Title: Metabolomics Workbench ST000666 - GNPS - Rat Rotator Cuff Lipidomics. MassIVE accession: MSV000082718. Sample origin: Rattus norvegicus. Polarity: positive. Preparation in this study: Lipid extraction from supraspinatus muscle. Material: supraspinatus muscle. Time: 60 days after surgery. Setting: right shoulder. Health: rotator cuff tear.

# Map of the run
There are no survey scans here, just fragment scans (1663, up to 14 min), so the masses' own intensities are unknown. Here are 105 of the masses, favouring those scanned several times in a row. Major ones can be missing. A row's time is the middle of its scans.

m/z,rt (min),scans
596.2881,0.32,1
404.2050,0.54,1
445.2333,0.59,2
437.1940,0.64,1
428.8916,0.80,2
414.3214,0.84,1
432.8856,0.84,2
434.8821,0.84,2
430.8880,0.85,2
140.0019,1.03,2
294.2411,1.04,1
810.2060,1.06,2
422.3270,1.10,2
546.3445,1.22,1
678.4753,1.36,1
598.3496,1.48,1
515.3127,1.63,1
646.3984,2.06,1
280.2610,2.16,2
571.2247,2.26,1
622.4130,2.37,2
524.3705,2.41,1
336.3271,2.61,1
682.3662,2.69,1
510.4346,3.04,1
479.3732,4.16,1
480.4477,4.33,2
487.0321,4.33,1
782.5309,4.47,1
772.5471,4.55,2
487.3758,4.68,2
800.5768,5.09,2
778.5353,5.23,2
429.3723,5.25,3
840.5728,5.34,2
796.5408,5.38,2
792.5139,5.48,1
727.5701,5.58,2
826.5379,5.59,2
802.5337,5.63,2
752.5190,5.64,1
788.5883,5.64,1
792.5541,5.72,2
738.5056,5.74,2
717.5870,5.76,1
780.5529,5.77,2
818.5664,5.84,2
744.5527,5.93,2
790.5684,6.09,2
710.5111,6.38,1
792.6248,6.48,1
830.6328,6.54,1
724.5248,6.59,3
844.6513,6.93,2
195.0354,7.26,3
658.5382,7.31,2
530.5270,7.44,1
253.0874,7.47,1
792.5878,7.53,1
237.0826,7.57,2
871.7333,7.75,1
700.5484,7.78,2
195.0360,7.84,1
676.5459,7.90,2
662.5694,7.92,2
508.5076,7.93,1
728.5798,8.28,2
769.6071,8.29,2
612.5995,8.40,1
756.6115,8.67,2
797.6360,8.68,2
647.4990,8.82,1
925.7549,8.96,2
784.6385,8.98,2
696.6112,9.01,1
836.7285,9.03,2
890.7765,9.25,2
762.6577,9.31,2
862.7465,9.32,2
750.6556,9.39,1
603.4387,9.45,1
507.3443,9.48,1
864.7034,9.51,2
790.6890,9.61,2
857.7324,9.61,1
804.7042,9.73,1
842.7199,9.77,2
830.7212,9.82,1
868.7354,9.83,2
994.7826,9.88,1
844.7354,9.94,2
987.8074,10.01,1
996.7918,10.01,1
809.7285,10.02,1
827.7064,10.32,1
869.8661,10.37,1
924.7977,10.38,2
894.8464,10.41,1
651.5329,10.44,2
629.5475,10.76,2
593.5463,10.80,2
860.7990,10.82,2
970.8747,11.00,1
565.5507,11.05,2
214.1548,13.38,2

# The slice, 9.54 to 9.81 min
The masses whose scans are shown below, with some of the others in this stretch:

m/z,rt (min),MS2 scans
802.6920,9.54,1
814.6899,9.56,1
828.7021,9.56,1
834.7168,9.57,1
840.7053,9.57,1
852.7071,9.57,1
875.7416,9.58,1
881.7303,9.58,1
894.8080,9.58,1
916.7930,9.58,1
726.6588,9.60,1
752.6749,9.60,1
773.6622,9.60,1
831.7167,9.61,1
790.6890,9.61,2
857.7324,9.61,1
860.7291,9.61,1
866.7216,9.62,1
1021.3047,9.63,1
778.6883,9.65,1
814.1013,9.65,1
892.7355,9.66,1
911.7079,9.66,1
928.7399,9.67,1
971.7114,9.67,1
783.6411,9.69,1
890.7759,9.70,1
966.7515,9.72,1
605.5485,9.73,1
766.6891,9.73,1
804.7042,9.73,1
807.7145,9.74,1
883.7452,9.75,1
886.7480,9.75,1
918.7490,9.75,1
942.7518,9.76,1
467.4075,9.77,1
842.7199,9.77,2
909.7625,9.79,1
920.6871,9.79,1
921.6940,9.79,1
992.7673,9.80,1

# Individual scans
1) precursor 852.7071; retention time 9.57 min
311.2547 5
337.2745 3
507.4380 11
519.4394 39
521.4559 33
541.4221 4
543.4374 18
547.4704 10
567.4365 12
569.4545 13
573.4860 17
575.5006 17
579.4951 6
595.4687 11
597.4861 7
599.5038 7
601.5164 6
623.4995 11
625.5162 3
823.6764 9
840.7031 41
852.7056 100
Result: Ion formula probably C54H94NO6+. A better scan would help confirm this.
Annotated peaks: 337.2745 C21H37O3+; 507.4380 C32H59O4+; 519.4394 C33H59O4+; 521.4559 C33H61O4+; 541.4221 C35H57O4+; 543.4374 C35H59O4+; 547.4704 C35H63O4+; 569.4545 C37H61O4+; 573.4860 C37H65O4+; 575.5006 C37H67O4+; 579.4951 C36H67O5+; 595.4687 C39H63O4+; 597.4861 C39H65O4+; 599.5038 C39H67O4+; 601.5164 C39H69O4+; 623.4995 C41H67O4+; 625.5162 C41H69O4+; 823.6764 C53H91O6+; 852.7056 C54H94NO6+ precursor

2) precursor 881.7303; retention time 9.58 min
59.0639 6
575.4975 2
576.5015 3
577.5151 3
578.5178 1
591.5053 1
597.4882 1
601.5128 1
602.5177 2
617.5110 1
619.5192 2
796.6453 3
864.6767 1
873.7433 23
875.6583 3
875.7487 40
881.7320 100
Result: Composition C55H97N2O6+; not identified further. Another ion of the same compound would help confirm this.

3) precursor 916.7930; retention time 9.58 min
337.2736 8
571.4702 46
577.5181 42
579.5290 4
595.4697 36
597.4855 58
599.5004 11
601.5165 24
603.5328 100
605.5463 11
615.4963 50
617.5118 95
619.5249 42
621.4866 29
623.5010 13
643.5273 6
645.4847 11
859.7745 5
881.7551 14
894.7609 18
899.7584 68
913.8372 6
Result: Ion formula probably C57H106NO7+.
Annotated peaks: 337.2736 C21H37O3+; 571.4702 C37H63O4+; 577.5181 C37H69O4+; 599.5004 C39H67O4+; 601.5165 C39H69O4+; 603.5328 C39H71O4+; 605.5463 C39H73O4+; 615.4963 C39H67O5+; 617.5118 C39H69O5+; 643.5273 C41H71O5+; 859.7745 C55H103O6+; 881.7551 C57H101O6+

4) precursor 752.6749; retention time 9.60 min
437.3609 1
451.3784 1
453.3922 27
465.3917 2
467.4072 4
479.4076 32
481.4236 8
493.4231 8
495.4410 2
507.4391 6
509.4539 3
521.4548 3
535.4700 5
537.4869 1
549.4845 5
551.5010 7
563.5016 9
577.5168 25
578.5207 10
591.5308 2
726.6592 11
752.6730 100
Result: Composition C46H90NO6+; not identified further. Class: Glycerolipids.
Annotated peaks: 453.3922 C28H53O4+; 465.3917 C29H53O4+; 467.4072 C29H55O4+; 479.4076 C30H55O4+; 481.4236 C30H57O4+; 493.4231 C31H57O4+; 495.4410 C31H59O4+; 507.4391 C32H59O4+; 509.4539 C32H61O4+; 521.4548 C33H61O4+; 535.4700 C34H63O4+; 537.4869 C34H65O4+; 549.4845 C35H65O4+; 551.5010 C35H67O4+; 563.5016 C36H67O4+; 577.5168 C37H69O4+; 591.5308 C38H71O4+; 726.6592 C44H88NO6+; 752.6730 C46H90NO6+ precursor

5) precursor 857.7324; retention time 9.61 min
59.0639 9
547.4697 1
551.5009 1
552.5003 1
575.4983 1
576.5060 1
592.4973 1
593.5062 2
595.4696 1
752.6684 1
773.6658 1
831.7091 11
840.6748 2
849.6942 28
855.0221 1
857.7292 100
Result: Ion formula probably C53H97N2O6+. Another ion of the same compound would help confirm this.

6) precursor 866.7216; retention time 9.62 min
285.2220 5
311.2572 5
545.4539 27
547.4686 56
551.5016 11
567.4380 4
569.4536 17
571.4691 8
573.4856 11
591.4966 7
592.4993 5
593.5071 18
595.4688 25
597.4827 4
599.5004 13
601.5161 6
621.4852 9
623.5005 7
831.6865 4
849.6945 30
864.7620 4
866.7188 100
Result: Lipid: TG 52:7 (C55H92O6, [M+NH4]+). Sum composition; the individual chains are not resolved.
Annotated peaks: 285.2220 C20H29O+; 311.2572 C19H35O3+; 545.4539 C35H61O4+; 547.4686 C35H63O4+; 551.5016 C35H67O4+; 567.4380 C37H59O4+; 569.4536 C37H61O4+; 571.4691 C37H63O4+; 573.4856 C37H65O4+; 591.4966 C37H67O5+; 595.4688 C39H63O4+; 599.5004 C39H67O4+; 601.5161 C39H69O4+; 621.4852 C41H65O4+; 623.5005 C41H67O4+; 831.6865 C55H91O5+; 849.6945 C55H93O6+; 866.7188 C55H96NO6+ precursor

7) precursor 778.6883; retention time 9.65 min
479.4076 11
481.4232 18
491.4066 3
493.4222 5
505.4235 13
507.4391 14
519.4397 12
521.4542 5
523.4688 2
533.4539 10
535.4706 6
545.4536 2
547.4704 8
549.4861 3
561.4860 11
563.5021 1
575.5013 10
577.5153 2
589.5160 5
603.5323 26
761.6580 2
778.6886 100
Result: [M+NH4]+ of TG 45:2, C48H88O6 (rule-based lipid annotation). Only the total of carbons and double bonds is known.
Annotated peaks: 479.4076 C30H55O4+; 481.4232 C30H57O4+; 491.4066 C31H55O4+; 493.4222 C31H57O4+; 505.4235 C32H57O4+; 507.4391 C32H59O4+; 519.4397 C33H59O4+; 521.4542 C33H61O4+; 523.4688 C33H63O4+; 533.4539 C34H61O4+; 535.4706 C34H63O4+; 547.4704 C35H63O4+; 549.4861 C35H65O4+; 561.4860 C36H65O4+; 563.5021 C36H67O4+; 575.5013 C37H67O4+; 577.5153 C37H69O4+; 589.5160 C38H69O4+; 603.5323 C39H71O4+; 778.6886 C48H92NO6+ precursor

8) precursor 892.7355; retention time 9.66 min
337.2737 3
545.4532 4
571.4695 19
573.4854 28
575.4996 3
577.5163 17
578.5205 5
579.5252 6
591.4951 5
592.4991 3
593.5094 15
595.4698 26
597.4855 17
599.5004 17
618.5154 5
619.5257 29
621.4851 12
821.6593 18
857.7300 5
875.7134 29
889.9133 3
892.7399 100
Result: Level 3: TG 54:8 | C57H94O6 | [M+NH4]+.
Annotated peaks: 337.2737 C21H37O3+; 545.4532 C35H61O4+; 571.4695 C37H63O4+; 573.4854 C37H65O4+; 575.4996 C37H67O4+; 577.5163 C37H69O4+; 591.4951 C37H67O5+; 595.4698 C39H63O4+; 597.4855 C39H65O4+; 599.5004 C39H67O4+; 619.5257 C39H71O5+; 621.4851 C41H65O4+; 875.7134 C57H95O6+; 892.7399 C57H98NO6+ precursor

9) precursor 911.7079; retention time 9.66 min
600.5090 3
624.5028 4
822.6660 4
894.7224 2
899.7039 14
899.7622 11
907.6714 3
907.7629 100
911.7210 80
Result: Composition C55H100KO7+; not identified further. Another ion of the same compound would help confirm this. Some main peaks are unassigned, so the spectrum may be mixed.

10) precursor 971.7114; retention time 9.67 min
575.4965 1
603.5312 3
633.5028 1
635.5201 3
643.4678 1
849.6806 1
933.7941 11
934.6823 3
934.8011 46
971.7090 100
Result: Ion formula probably C63H96NaO6+. Another ion of the same compound would help confirm this.

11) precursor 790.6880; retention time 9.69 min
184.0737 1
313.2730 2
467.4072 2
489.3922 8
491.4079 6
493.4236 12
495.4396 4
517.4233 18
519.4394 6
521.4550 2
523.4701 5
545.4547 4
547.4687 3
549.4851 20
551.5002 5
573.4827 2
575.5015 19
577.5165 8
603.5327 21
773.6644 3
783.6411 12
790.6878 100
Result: Level 3: TG 46:3 | C49H88O6 | [M+NH4]+. Only the total of carbons and double bonds is known.
Annotated peaks: 313.2730 C19H37O3+; 467.4072 C29H55O4+; 489.3922 C31H53O4+; 491.4079 C31H55O4+; 493.4236 C31H57O4+; 495.4396 C31H59O4+; 517.4233 C33H57O4+; 519.4394 C33H59O4+; 521.4550 C33H61O4+; 523.4701 C33H63O4+; 545.4547 C35H61O4+; 547.4687 C35H63O4+; 549.4851 C35H65O4+; 551.5002 C35H67O4+; 575.5015 C37H67O4+; 577.5165 C37H69O4+; 603.5327 C39H71O4+; 773.6644 C49H89O6+; 790.6878 C49H92NO6+ precursor

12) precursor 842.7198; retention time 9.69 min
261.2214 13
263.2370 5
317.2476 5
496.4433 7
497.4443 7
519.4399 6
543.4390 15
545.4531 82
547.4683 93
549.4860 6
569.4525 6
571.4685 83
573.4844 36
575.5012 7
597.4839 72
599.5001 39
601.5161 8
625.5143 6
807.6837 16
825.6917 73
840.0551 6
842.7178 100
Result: triacylglycerol; TG 50:5; C53H92O6; [M+NH4]+. Sum composition; the individual chains are not resolved.
Annotated peaks: 261.2214 C18H29O+; 263.2370 C18H31O+; 317.2476 C21H33O2+; 519.4399 C33H59O4+; 543.4390 C35H59O4+; 545.4531 C35H61O4+; 549.4860 C35H65O4+; 571.4685 C37H63O4+; 573.4844 C37H65O4+; 575.5012 C37H67O4+; 597.4839 C39H65O4+; 599.5001 C39H67O4+; 601.5161 C39H69O4+; 807.6837 C53H91O5+; 825.6917 C53H93O6+; 842.7178 C53H96NO6+ precursor

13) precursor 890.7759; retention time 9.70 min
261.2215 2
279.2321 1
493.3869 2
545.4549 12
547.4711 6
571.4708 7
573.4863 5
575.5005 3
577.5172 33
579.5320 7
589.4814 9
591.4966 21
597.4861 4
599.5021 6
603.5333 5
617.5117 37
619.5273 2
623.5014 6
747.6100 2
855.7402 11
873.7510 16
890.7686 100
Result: C55H100O7, [M+NH4]+: TG 52:3;O or an isomer (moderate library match). Sum composition; the individual chains are not resolved. Compound class: triacylglycerol.
Annotated peaks: 575.5005 C37H67O4+; 577.5172 C37H69O4+; 591.4966 C37H67O5+; 617.5117 C39H69O5+; 619.5273 C39H71O5+; 855.7402 C55H99O6+; 873.7510 C55H101O7+

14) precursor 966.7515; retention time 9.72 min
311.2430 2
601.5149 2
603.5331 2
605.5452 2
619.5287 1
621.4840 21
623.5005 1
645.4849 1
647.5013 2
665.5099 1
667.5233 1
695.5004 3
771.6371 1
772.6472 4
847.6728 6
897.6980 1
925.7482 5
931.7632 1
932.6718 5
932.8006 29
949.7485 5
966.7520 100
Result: triacylglycerol; TG 60:13; C63H96O6; [M+NH4]+. Sum composition; the individual chains are not resolved.
Annotated peaks: 603.5331 C39H71O4+; 621.4840 C41H65O4+; 645.4849 C43H65O4+; 647.5013 C43H67O4+; 695.5004 C47H67O4+; 772.6472 C48H86NO6+; 847.6728 C62H87O+; 925.7482 C61H99NO5+•; 949.7485 C63H99NO5+•; 966.7520 C63H100NO6+ precursor

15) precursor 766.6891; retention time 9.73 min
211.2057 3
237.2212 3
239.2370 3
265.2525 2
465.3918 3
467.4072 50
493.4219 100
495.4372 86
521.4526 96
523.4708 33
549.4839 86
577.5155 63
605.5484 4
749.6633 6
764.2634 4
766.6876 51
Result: Lipid: TG 44:1 (C47H88O6, [M+NH4]+). Sum composition; the individual chains are not resolved.
Annotated peaks: 467.4072 C29H55O4+; 493.4219 C31H57O4+; 523.4708 C33H63O4+; 577.5155 C37H69O4+; 605.5484 C39H73O4+; 749.6633 C47H89O6+; 766.6876 C47H92NO6+ precursor

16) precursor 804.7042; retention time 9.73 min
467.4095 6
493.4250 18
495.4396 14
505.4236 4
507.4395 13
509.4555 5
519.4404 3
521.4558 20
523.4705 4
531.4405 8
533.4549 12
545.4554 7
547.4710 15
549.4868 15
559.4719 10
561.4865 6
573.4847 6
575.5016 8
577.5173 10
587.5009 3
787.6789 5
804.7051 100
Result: Level 3: TG 47:3 | C50H90O6 | [M+NH4]+. Sum composition; the individual chains are not resolved.
Annotated peaks: 467.4095 C29H55O4+; 493.4250 C31H57O4+; 495.4396 C31H59O4+; 505.4236 C32H57O4+; 507.4395 C32H59O4+; 509.4555 C32H61O4+; 519.4404 C33H59O4+; 521.4558 C33H61O4+; 523.4705 C33H63O4+; 531.4405 C34H59O4+; 533.4549 C34H61O4+; 545.4554 C35H61O4+; 547.4710 C35H63O4+; 549.4868 C35H65O4+; 559.4719 C36H63O4+; 561.4865 C36H65O4+; 573.4847 C37H65O4+; 575.5016 C37H67O4+; 577.5173 C37H69O4+; 587.5009 C38H67O4+; 787.6789 C50H91O6+; 804.7051 C50H94NO6+ precursor

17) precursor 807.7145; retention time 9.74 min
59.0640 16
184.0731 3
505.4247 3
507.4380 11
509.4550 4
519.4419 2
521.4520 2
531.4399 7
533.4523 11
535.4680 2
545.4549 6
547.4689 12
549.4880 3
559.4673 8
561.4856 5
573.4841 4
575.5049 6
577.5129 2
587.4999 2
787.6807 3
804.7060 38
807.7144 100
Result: Ion formula probably C49H95N2O6+. Another ion of the same compound would help confirm this.
Annotated peaks: 505.4247 C32H57O4+; 509.4550 C32H61O4+; 519.4419 C33H59O4+; 521.4520 C28H61N2O6+; 533.4523 C29H61N2O6+; 535.4680 C29H63N2O6+; 545.4549 C30H61N2O6+; 549.4880 C35H65O4+; 559.4673 C31H63N2O6+; 573.4841 C32H65N2O6+; 575.5049 C37H67O4+; 577.5129 C32H69N2O6+; 587.4999 C33H67N2O6+; 807.7144 C49H95N2O6+ precursor

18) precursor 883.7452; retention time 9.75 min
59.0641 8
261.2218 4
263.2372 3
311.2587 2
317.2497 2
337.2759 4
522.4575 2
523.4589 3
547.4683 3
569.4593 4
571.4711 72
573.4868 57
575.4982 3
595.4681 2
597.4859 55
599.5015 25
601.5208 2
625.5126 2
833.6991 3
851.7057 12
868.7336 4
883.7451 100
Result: Composition C55H99N2O6+; not identified further. Another ion of the same compound would help confirm this.
Annotated peaks: 261.2218 C18H29O+; 571.4711 C37H63O4+; 573.4868 C37H65O4+; 883.7451 C55H99N2O6+ precursor

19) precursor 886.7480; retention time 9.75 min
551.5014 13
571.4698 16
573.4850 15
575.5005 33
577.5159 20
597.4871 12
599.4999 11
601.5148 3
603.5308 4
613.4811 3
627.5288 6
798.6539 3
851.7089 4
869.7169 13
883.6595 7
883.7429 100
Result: Composition C55H100NO7+; not identified further. Class: Glycerolipids.
Annotated peaks: 551.5014 C35H67O4+; 571.4698 C37H63O4+; 573.4850 C37H65O4+; 575.5005 C37H67O4+; 577.5159 C37H69O4+; 597.4871 C39H65O4+; 599.4999 C39H67O4+; 603.5308 C39H71O4+; 851.7089 C55H95O6+

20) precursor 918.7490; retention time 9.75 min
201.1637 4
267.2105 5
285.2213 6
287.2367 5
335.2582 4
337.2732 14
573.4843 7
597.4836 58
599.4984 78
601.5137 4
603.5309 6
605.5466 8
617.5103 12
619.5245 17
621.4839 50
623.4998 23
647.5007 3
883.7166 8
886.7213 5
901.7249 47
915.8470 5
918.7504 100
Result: Lipid: TG 56:9 (C59H96O6, [M+NH4]+).
Annotated peaks: 201.1637 C15H21+; 267.2105 C20H27+; 285.2213 C20H29O+; 287.2367 C20H31O+; 335.2582 C21H35O3+; 337.2732 C21H37O3+; 573.4843 C37H65O4+; 603.5309 C39H71O4+; 605.5466 C39H73O4+; 617.5103 C39H69O5+; 621.4839 C41H65O4+; 623.4998 C41H67O4+; 647.5007 C43H67O4+; 883.7166 C59H95O5+; 901.7249 C59H97O6+; 918.7504 C59H100NO6+ precursor

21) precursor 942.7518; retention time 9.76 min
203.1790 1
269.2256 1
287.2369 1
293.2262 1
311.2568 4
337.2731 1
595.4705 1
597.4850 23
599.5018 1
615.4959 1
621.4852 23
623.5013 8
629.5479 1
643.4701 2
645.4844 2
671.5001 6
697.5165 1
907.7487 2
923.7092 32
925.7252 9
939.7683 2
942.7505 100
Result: Lipid: TG 58:11 (C61H96O6, [M+NH4]+). Sum composition; the individual chains are not resolved.
Annotated peaks: 203.1790 C15H23+; 269.2256 C20H29+; 287.2369 C20H31O+; 311.2568 C19H35O3+; 595.4705 C39H63O4+; 597.4850 C39H65O4+; 621.4852 C41H65O4+; 623.5013 C41H67O4+; 643.4701 C43H63O4+; 645.4844 C43H65O4+; 671.5001 C45H67O4+; 925.7252 C61H97O6+; 942.7505 C61H100NO6+ precursor

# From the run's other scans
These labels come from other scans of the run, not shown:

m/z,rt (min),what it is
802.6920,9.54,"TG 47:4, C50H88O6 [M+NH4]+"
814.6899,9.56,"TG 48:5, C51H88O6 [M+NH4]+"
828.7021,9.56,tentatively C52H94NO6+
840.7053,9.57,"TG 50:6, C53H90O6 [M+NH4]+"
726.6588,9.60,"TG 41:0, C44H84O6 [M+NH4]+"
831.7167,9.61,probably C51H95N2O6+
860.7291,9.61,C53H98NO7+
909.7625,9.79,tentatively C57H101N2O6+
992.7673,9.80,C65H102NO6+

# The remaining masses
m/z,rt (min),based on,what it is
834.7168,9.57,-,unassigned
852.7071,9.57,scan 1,tentatively C54H94NO6+
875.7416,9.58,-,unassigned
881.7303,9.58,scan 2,probably C55H97N2O6+
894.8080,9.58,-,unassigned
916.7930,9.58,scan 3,tentatively C57H106NO7+
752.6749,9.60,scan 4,C46H90NO6+
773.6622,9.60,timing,probably [M+H]+ of the molecule that gives 790.6890 (TG 46:3)
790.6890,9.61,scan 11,"TG 46:3, C49H88O6 [M+NH4]+"
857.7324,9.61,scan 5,tentatively C53H97N2O6+
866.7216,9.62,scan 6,"TG 52:7, C55H92O6 [M+NH4]+"
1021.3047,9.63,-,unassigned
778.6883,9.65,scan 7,"TG 45:2, C48H88O6 [M+NH4]+"
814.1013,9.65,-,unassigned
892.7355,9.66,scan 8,"TG 54:8, C57H94O6 [M+NH4]+"
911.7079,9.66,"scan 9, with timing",probably [M+K]+ of the molecule that gives 890.7759 (tentatively TG 52:3;O or an isomer)
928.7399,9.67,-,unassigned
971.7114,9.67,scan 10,tentatively C63H96NaO6+
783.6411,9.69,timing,probably [M+Na]+ of the molecule that gives 778.6883 (TG 45:2)
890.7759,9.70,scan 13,"tentatively TG 52:3;O or an isomer, C55H100O7 [M+NH4]+"
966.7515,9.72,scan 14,"TG 60:13, C63H96O6 [M+NH4]+"
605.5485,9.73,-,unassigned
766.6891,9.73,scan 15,"TG 44:1, C47H88O6 [M+NH4]+"
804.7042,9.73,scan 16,"TG 47:3, C50H90O6 [M+NH4]+"
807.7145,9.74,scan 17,tentatively C49H95N2O6+
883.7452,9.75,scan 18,probably C55H99N2O6+
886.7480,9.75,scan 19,C55H100NO7+
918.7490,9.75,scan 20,"TG 56:9, C59H96O6 [M+NH4]+"
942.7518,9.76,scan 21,"TG 58:11, C61H96O6 [M+NH4]+"
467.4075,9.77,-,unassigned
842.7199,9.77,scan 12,"TG 50:5, C53H92O6 [M+NH4]+"
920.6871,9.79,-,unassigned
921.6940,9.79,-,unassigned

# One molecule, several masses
- At 9.61 min, 2 masses probably come from one molecule, TG 46:3 (C49H88O6): 790.6890 [M+NH4]+ and 773.6622 [M+H]+.
- At 9.65 min, 2 masses probably come from one molecule, TG 45:2 (C48H88O6): 778.6883 [M+NH4]+ and 783.6411 [M+Na]+.
- At 9.70 min, 2 masses probably come from one molecule, tentatively TG 52:3;O or an isomer (C55H100O7): 890.7759 [M+NH4]+ and 911.7079 [M+K]+.